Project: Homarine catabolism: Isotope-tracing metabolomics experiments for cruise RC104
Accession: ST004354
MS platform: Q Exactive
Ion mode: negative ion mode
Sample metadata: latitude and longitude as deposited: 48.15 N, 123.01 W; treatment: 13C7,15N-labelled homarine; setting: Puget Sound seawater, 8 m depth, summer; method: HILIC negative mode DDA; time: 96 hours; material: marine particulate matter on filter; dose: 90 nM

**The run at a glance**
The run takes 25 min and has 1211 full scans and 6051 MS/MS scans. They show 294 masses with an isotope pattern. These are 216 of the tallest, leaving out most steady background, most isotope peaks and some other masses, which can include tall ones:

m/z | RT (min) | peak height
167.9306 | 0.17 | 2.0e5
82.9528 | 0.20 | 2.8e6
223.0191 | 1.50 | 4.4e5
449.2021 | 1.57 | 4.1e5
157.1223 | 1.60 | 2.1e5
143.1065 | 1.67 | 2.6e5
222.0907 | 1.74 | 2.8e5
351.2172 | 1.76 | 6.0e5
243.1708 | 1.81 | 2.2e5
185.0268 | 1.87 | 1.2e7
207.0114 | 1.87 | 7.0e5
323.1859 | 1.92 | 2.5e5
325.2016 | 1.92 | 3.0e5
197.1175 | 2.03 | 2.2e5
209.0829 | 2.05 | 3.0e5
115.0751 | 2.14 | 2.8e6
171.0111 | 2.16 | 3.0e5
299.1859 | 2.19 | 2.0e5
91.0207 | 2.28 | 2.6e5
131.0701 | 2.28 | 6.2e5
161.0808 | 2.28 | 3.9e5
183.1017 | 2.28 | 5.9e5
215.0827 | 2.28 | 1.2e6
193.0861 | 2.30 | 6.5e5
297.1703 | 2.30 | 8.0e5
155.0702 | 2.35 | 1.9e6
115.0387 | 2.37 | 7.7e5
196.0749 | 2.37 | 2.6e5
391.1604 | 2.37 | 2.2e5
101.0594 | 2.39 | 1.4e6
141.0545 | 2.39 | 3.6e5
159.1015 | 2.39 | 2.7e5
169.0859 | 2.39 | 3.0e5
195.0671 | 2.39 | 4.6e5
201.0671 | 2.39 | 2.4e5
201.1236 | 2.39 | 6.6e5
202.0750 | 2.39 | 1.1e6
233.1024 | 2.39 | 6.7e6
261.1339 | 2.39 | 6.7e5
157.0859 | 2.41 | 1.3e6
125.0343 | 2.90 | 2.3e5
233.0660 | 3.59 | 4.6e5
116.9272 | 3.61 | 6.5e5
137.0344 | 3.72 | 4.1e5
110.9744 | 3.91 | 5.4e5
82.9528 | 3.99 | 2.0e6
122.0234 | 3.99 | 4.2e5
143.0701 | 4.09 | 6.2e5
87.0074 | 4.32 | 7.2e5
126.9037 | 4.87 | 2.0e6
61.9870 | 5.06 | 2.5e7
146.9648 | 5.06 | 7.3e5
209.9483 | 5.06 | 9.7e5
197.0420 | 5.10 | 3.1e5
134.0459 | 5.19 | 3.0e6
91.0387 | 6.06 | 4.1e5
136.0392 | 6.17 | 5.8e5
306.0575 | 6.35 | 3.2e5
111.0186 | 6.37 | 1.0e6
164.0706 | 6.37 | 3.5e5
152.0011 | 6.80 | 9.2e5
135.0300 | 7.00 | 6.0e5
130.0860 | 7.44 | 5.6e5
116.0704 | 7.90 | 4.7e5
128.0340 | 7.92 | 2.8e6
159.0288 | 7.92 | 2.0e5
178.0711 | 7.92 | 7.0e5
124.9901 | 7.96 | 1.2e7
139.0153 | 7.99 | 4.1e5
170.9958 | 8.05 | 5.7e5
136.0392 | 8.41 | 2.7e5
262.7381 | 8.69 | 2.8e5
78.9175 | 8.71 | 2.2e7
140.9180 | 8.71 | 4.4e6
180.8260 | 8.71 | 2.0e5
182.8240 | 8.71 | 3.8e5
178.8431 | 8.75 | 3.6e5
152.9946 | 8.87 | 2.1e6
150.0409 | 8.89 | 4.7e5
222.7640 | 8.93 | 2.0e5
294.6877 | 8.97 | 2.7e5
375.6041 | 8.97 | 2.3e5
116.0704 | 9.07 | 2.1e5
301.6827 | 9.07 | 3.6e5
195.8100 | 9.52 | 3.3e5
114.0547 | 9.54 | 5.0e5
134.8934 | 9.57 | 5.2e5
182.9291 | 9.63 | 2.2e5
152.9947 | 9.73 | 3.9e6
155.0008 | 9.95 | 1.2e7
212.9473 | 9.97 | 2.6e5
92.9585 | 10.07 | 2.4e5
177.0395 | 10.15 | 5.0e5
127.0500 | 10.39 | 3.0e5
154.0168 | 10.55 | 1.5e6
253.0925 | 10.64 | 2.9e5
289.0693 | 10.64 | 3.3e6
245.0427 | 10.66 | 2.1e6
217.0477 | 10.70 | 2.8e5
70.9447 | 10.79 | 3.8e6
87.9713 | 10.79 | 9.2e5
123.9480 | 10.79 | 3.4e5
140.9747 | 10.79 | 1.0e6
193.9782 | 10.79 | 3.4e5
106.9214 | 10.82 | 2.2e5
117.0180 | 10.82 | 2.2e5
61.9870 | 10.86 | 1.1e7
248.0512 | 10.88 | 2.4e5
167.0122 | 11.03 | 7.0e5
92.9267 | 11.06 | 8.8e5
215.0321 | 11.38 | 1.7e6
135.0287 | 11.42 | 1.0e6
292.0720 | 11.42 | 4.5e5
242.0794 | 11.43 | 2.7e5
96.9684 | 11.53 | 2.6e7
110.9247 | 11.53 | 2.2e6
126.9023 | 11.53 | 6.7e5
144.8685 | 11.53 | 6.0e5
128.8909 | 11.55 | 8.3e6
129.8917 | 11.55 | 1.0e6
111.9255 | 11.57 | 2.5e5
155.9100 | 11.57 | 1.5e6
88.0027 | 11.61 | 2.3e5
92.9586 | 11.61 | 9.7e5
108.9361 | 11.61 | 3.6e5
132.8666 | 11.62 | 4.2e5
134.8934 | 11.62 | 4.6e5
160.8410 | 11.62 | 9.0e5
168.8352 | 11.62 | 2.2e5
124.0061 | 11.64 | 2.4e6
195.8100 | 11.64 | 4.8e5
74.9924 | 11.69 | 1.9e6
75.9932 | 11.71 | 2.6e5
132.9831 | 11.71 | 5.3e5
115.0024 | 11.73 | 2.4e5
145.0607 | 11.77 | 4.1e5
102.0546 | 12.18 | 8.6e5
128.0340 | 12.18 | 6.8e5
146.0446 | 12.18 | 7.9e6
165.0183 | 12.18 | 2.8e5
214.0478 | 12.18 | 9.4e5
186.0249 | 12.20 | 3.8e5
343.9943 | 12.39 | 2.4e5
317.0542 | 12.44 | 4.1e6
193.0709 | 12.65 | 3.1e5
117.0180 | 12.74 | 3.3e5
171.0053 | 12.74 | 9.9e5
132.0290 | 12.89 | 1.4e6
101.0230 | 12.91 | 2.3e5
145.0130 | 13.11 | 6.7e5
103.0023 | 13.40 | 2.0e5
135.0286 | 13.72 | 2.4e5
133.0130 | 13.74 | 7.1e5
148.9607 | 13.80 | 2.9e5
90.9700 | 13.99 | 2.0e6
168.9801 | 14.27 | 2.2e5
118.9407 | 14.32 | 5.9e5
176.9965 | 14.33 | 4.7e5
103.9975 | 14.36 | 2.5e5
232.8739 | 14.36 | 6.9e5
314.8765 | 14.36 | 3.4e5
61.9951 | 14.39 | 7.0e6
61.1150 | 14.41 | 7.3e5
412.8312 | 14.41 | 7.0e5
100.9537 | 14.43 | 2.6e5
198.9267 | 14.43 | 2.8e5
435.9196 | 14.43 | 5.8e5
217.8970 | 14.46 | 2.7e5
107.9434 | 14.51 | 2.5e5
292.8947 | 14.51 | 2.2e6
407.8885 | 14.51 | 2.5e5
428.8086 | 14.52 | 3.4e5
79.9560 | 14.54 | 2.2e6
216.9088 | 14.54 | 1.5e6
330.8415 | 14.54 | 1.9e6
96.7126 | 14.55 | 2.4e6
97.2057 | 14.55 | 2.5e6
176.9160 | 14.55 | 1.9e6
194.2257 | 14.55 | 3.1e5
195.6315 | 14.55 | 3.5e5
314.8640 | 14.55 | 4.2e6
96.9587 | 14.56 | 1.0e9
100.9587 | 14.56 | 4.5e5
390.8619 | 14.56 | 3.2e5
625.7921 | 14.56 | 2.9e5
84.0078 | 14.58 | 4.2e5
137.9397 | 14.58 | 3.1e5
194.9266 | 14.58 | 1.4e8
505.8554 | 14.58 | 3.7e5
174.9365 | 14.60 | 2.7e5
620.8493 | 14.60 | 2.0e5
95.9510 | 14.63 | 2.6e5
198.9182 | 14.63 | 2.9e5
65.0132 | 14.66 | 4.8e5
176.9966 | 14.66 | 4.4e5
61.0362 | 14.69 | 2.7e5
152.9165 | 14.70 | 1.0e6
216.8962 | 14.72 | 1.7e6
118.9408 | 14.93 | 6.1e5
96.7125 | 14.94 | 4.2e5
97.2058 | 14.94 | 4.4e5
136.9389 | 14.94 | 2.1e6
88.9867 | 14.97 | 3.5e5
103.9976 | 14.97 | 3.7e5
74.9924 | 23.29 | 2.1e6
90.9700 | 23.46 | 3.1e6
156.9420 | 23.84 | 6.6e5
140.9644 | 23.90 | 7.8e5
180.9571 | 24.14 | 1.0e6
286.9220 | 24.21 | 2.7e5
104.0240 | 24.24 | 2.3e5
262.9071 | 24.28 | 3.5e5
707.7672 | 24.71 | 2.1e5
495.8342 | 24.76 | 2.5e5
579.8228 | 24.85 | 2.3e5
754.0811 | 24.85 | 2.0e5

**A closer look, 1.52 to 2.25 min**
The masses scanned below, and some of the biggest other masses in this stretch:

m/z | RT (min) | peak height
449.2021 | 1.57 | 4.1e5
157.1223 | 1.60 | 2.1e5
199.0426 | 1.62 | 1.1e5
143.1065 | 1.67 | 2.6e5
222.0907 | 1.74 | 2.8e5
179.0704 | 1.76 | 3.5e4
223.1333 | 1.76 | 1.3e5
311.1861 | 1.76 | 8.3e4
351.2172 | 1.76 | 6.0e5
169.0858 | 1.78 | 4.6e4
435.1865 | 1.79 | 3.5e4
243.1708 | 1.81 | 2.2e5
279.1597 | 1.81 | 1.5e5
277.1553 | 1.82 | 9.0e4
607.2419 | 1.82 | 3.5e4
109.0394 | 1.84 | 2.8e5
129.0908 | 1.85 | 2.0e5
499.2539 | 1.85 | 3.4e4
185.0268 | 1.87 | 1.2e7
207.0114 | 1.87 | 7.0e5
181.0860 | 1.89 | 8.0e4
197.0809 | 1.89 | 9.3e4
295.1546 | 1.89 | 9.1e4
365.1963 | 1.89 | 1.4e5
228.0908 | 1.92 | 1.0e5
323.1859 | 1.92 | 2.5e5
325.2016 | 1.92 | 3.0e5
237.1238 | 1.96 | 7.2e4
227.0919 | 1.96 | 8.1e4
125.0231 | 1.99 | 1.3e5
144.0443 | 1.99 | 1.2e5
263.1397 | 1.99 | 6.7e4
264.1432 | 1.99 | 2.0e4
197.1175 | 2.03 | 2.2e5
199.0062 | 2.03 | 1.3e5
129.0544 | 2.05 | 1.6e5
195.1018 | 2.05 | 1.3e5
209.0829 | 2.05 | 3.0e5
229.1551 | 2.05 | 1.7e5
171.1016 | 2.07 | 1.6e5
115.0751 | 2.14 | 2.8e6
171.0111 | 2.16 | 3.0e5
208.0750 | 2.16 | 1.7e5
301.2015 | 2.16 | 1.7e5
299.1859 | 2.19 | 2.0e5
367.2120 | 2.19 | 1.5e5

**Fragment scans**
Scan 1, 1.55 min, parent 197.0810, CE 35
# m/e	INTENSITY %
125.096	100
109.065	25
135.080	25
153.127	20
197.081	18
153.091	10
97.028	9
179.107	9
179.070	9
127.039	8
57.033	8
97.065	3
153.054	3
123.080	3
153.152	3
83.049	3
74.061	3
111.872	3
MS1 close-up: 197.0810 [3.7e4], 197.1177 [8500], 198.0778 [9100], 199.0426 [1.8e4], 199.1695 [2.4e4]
C10H13O4-; most likely C10H14O4 as [M-H]-. No structure assigned.
Peak formulas, by exact mass: 57.033: C3H5O- loss of C7H8O3; 97.028: C5H5O2- loss of C5H8O2; 109.065: C7H9O- loss of C3H4O3; 125.096: C8H13O- loss of C2O3; 127.039: C6H7O3- loss of C4H6O; 135.080: C9H11O- loss of CH2O3; 153.091: C9H13O2- loss of CO2; 179.070: C10H11O3- loss of H2O; 197.081: C10H13O4- precursor

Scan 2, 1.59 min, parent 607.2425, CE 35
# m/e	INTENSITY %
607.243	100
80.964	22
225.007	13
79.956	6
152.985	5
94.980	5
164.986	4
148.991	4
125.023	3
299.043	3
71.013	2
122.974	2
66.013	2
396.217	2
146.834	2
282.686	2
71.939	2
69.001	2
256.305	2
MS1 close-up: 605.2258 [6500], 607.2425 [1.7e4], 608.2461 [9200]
Low-mass fragments fit 71.013 C3H3O2-. Ranked ion formulas (unconfirmed): C34H37F2N2O4S- 0.28.

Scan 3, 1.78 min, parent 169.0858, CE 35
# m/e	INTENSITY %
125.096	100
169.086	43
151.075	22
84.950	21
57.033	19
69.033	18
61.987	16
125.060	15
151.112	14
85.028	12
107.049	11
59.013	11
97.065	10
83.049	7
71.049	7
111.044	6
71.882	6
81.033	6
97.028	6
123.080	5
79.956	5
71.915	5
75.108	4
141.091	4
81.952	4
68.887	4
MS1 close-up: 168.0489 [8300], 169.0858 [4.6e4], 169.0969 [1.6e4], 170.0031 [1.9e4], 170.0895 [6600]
Ion formula probably C9H13O3-. Possibly formed in the source.
Peak formulas, by exact mass: 57.033: C3H5O- loss of C6H8O2; 59.013: C2H3O2- loss of C7H10O; 69.033: C4H5O- loss of C5H8O2; 71.049: C4H7O- loss of C5H6O2; 81.033: C5H5O- loss of C4H8O2; 83.049: C5H7O- loss of C4H6O2; 85.028: C4H5O2- loss of C5H8O; 97.028: C5H5O2- loss of C4H8O; 97.065: C6H9O- loss of C3H4O2; 107.049: C7H7O- loss of C2H6O2; 111.044: C6H7O2- loss of C3H6O; 123.080: C8H11O- loss of CH2O2; 125.060: C7H9O2- loss of C2H4O; 125.096: C8H13O- loss of CO2; 141.091: C8H13O2- loss of CO; 151.075: C9H11O2- loss of H2O; 169.086: C9H13O3- precursor

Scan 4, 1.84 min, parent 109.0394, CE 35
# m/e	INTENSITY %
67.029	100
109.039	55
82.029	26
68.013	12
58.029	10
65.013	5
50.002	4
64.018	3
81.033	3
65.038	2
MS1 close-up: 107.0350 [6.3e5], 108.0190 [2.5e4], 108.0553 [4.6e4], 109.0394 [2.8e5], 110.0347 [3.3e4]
Losses from the precursor: HCN to 82.029, C2H2O to 67.029. Low-mass fragments fit 82.029 C4H4NO-, 68.013 C3H2NO-, 67.029 C3H3N2-.

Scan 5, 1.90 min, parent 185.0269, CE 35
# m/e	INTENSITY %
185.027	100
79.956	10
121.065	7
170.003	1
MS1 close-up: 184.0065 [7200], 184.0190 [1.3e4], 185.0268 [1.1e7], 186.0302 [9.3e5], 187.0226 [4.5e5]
C8H9O3S-; most likely C8H10O3S as [M-H]-. No structure assigned. Likely class: Benzene and substituted derivatives.
Peak formulas, by exact mass: 121.065: C8H9O- loss of O2S; 185.027: C8H9O3S- precursor
Chance of each structure for C8H10O3S [M-H]-: 2-ethylbenzenesulfonic acid, CCc1ccccc1S(=O)(=O)O 0.38; 4-ethylphenylsulfonic acid, CCc1ccc(S(=O)(=O)O)cc1 0.13; something else 0.49

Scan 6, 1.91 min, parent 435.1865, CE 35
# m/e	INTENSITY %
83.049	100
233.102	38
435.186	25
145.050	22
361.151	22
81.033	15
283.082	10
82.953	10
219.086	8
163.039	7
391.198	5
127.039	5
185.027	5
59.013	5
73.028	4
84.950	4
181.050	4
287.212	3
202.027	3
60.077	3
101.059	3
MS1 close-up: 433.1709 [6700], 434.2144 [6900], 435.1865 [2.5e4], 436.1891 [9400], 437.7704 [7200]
Ion formula probably C19H31O11-.
Peak formulas, by exact mass: 59.013: C2H3O2-; 73.028: C3H5O2-; 81.033: C5H5O-; 83.049: C5H7O-; 127.039: C6H7O3-; 145.050: C6H9O4-; 163.039: C9H7O3-; 181.050: C9H9O4-; 435.186: C19H31O11- precursor

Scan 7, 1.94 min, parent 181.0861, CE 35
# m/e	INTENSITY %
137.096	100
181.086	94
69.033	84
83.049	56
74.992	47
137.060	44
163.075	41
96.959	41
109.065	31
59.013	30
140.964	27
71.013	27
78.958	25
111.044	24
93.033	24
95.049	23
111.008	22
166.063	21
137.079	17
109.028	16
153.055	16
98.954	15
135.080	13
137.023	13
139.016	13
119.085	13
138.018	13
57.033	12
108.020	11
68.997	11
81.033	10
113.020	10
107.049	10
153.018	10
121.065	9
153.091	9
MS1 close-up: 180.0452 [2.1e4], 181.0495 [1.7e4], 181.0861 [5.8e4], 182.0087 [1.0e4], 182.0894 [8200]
The ion is C10H13O3-.
Peak formulas, by exact mass: 57.033: C3H5O- loss of C7H8O2; 59.013: C2H3O2- loss of C8H10O; 68.997: C3HO2- loss of C7H12O; 69.033: C4H5O- loss of C6H8O2; 71.013: C3H3O2- loss of C7H10O; 81.033: C5H5O- loss of C5H8O2; 83.049: C5H7O- loss of C5H6O2; 93.033: C6H5O- loss of C4H8O2; 95.049: C6H7O- loss of C4H6O2; 107.049: C7H7O- loss of C3H6O2; 108.020: C6H4O2-•; 109.028: C6H5O2- loss of C4H8O; 109.065: C7H9O- loss of C3H4O2; 111.008: C5H3O3- loss of C5H10; 111.044: C6H7O2- loss of C4H6O; 119.085: C9H11- loss of CH2O3; 121.065: C8H9O- loss of C2H4O2; 135.080: C9H11O- loss of CH2O2; 137.023: C7H5O3- loss of C3H8; 137.060: C8H9O2- loss of C2H4O; 137.096: C9H13O- loss of CO2; 153.055: C8H9O3- loss of C2H4; 153.091: C9H13O2- loss of CO; 163.075: C10H11O2- loss of H2O; 181.086: C10H13O3- precursor

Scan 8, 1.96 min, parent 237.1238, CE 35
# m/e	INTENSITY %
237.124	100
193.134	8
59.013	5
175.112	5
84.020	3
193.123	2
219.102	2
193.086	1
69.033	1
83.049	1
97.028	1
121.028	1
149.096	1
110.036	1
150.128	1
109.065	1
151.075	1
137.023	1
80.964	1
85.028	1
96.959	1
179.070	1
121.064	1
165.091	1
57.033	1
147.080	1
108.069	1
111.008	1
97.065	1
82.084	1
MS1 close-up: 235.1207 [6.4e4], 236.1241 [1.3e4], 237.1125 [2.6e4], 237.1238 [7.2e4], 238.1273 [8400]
Low-mass fragments fit 165.091 C10H13O2-, 151.075 C9H11O2-, 149.096 C10H13O-, 111.008 C5H3O3-, 97.065 C6H9O-, 85.028 C4H5O2-, 59.013 C2H3O2-, 57.033 C3H5O-.

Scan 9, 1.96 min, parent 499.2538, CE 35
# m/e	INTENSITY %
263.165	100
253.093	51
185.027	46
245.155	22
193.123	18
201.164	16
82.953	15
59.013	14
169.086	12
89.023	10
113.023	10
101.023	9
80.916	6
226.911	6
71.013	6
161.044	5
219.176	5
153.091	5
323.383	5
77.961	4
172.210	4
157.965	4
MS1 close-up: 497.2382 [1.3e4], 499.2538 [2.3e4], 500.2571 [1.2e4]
Low-mass fragments fit 113.023 C5H5O3-, 101.023 C4H5O3-, 89.023 C3H5O3-, 71.013 C3H3O2-, 59.013 C2H3O2-.

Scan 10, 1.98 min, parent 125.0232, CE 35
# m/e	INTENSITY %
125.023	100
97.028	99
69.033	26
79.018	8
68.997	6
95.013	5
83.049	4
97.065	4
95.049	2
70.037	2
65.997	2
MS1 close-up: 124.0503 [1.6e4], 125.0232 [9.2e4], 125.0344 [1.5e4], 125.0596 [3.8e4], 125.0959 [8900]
The ion is C6H5O3-.
Peak formulas, by exact mass: 68.997: C3HO2- loss of C3H4O; 69.033: C4H5O- loss of C2O2; 79.018: C5H3O- loss of CH2O2; 95.013: C5H3O2- loss of CH2O; 97.028: C5H5O2- loss of CO; 125.023: C6H5O3- precursor

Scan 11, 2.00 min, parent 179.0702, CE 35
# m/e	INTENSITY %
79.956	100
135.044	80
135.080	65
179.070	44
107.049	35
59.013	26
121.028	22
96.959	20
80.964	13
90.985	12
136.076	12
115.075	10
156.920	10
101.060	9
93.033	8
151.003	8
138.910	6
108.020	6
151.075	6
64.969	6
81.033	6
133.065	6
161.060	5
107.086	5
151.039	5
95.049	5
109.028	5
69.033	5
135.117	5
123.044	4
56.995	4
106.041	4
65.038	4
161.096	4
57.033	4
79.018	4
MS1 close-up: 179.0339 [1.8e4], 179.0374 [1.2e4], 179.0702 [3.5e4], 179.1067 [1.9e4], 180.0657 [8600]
Ion formula probably C10H11O3-. The spectrum may be mixed.
Peak formulas, by exact mass: 59.013: C2H3O2- loss of C8H8O; 65.038: C5H5- loss of C5H6O3; 69.033: C4H5O- loss of C6H6O2; 81.033: C5H5O- loss of C5H6O2; 93.033: C6H5O- loss of C4H6O2; 95.049: C6H7O- loss of C4H4O2; 107.049: C7H7O- loss of C3H4O2; 107.086: C8H11- loss of C2O3; 109.028: C6H5O2- loss of C4H6O; 121.028: C7H5O2- loss of C3H6O; 123.044: C7H7O2- loss of C3H4O; 133.065: C9H9O- loss of CH2O2; 135.044: C8H7O2- loss of C2H4O; 135.080: C9H11O- loss of CO2; 151.039: C8H7O3- loss of C2H4; 151.075: C9H11O2- loss of CO; 179.070: C10H11O3- precursor

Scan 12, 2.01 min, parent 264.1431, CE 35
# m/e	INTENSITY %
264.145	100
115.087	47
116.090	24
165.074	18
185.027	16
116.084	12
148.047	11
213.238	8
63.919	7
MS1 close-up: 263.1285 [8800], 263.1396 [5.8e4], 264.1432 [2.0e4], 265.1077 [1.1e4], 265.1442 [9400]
The ion is C14H19N2O3-. The selected precursor is its M+1 isotope peak.

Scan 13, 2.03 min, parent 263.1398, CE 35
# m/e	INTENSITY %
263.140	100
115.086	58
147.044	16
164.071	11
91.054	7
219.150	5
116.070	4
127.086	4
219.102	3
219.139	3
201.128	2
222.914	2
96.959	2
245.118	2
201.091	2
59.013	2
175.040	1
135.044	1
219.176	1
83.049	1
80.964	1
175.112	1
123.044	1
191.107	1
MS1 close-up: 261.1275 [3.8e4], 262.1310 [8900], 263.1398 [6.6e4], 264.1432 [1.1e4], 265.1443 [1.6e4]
Level 3: C14H20N2O3 | [M-H]- | Valylphenylalanine or isomer | CC(C)C(N)C(=O)NC(Cc1ccccc1)C(=O)O. Belongs to Organic acids and derivatives / Carboxylic acids and derivatives.
Peak formulas, by exact mass: 91.054: C7H7- loss of C7H12N2O3; 115.086: C5H11N2O- loss of C9H8O2; 147.044: C9H7O2- loss of C5H12N2O; 164.071: C9H10NO2- loss of C5H9NO; 263.140: C14H19N2O3- precursor

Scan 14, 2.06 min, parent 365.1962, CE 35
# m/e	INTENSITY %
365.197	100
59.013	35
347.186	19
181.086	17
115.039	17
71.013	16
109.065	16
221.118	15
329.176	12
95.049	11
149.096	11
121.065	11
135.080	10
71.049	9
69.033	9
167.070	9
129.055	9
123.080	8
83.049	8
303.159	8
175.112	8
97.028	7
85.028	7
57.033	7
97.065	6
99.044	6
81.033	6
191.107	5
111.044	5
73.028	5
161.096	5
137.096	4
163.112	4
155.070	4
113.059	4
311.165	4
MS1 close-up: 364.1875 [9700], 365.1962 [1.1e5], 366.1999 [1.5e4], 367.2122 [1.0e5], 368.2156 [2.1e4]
Low-mass fragments fit 167.070 C9H11O3-, 163.112 C11H15O-, 155.070 C8H11O3-, 149.096 C10H13O-, 137.096 C9H13O-, 135.080 C9H11O-, 129.055 C6H9O3-, 123.080 C8H11O-, 115.039 C5H7O3-, 85.028 C4H5O2-, 73.028 C3H5O2-, 71.013 C3H3O2-, 59.013 C2H3O2-, 57.033 C3H5O-.

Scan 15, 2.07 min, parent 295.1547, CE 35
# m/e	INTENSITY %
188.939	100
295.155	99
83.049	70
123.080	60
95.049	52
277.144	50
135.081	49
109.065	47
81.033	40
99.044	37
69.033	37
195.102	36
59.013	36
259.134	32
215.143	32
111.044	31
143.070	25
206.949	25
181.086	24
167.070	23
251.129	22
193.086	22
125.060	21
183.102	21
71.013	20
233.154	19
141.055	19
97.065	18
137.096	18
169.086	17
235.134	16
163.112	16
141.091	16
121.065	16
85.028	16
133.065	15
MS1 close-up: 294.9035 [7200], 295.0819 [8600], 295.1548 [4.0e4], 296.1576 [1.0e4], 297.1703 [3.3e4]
Losses from the precursor: C5H8O4 to 163.112. Low-mass fragments fit 169.086 C9H13O3-, 167.070 C9H11O3-, 163.112 C11H15O-, 143.070 C7H11O3-, 141.091 C8H13O2-, 141.055 C7H9O3-, 137.096 C9H13O-, 135.081 C9H11O-, 125.060 C7H9O2-, 123.080 C8H11O-, 121.065 C8H9O-, 85.028 C4H5O2-, 71.013 C3H3O2-, 59.013 C2H3O2-.

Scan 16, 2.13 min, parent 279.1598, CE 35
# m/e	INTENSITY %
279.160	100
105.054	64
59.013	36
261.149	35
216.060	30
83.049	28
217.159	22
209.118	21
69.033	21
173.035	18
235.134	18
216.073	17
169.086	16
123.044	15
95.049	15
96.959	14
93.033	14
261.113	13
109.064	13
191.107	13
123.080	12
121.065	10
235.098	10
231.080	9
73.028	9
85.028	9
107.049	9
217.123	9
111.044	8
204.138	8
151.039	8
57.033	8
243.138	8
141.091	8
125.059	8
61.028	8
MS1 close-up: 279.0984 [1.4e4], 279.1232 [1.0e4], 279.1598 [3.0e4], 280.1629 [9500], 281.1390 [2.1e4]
Low-mass fragments fit 141.091 C8H13O2-, 125.059 C7H9O2-, 123.044 C7H7O2-, 105.054 C4H9O3-, 85.028 C4H5O2-, 73.028 C3H5O2-, 61.028 C2H5O2-, 59.013 C2H3O2-, 57.033 C3H5O-.

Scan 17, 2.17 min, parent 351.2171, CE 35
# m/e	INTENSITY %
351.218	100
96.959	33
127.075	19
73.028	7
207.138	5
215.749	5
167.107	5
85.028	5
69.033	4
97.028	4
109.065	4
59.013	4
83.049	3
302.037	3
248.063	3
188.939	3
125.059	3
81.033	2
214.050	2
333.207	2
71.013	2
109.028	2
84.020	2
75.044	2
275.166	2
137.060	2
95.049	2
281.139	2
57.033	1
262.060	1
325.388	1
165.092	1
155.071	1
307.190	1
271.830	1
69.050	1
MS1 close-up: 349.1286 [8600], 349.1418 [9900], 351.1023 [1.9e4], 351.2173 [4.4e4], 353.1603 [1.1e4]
Low-mass fragments fit 137.060 C8H9O2-, 127.075 C7H11O2-, 85.028 C4H5O2-, 75.044 C3H7O2-, 73.028 C3H5O2-, 71.013 C3H3O2-, 59.013 C2H3O2-.

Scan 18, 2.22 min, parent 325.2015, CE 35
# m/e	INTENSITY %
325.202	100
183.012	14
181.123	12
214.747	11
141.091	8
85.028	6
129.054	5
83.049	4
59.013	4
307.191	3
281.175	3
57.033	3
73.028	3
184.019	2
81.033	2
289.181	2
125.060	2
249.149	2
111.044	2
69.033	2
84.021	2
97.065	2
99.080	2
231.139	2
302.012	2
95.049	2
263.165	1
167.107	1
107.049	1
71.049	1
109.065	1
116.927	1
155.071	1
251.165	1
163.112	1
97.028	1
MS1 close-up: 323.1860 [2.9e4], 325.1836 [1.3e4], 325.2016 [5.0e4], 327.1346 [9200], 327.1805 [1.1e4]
Low-mass fragments fit 167.107 C10H15O2-, 163.112 C11H15O-, 141.091 C8H13O2-, 129.054 C6H9O3-, 125.060 C7H9O2-, 107.049 C7H7O-, 85.028 C4H5O2-, 73.028 C3H5O2-, 59.013 C2H3O2-, 57.033 C3H5O-.

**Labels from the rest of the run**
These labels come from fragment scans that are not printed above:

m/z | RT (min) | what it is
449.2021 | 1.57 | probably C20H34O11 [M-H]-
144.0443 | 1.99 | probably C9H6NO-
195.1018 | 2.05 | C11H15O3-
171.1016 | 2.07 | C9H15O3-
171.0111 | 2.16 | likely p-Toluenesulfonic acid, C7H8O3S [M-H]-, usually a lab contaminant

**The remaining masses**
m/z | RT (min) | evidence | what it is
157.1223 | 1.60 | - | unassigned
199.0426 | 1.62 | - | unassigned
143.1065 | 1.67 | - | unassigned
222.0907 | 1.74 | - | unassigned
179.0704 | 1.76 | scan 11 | tentatively C10H11O3- (the spectrum may be mixed)
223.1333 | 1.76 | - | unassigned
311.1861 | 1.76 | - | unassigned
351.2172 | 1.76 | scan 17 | unassigned
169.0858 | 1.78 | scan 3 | tentatively C9H13O3-
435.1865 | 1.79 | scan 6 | tentatively C19H31O11-
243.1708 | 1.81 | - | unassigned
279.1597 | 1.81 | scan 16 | unassigned
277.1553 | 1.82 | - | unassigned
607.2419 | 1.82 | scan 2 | unassigned
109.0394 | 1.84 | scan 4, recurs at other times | unassigned (perhaps background, or a peak's tail)
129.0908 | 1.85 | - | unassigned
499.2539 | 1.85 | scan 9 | unassigned
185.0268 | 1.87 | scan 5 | probably C8H10O3S [M-H]-
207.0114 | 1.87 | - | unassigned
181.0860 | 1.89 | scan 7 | C10H13O3-
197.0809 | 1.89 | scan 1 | probably C10H14O4 [M-H]-
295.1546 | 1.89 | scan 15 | unassigned
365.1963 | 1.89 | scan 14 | unassigned
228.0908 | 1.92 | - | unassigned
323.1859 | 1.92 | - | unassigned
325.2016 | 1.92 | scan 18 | unassigned
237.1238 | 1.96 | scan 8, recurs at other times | unassigned (perhaps background, or a peak's tail)
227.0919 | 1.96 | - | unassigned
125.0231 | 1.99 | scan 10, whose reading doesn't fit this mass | unassigned
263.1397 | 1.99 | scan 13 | tentatively Valylphenylalanine or an isomer, C14H20N2O3 [M-H]-
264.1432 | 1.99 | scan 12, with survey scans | probably an isotope peak of 263.1397
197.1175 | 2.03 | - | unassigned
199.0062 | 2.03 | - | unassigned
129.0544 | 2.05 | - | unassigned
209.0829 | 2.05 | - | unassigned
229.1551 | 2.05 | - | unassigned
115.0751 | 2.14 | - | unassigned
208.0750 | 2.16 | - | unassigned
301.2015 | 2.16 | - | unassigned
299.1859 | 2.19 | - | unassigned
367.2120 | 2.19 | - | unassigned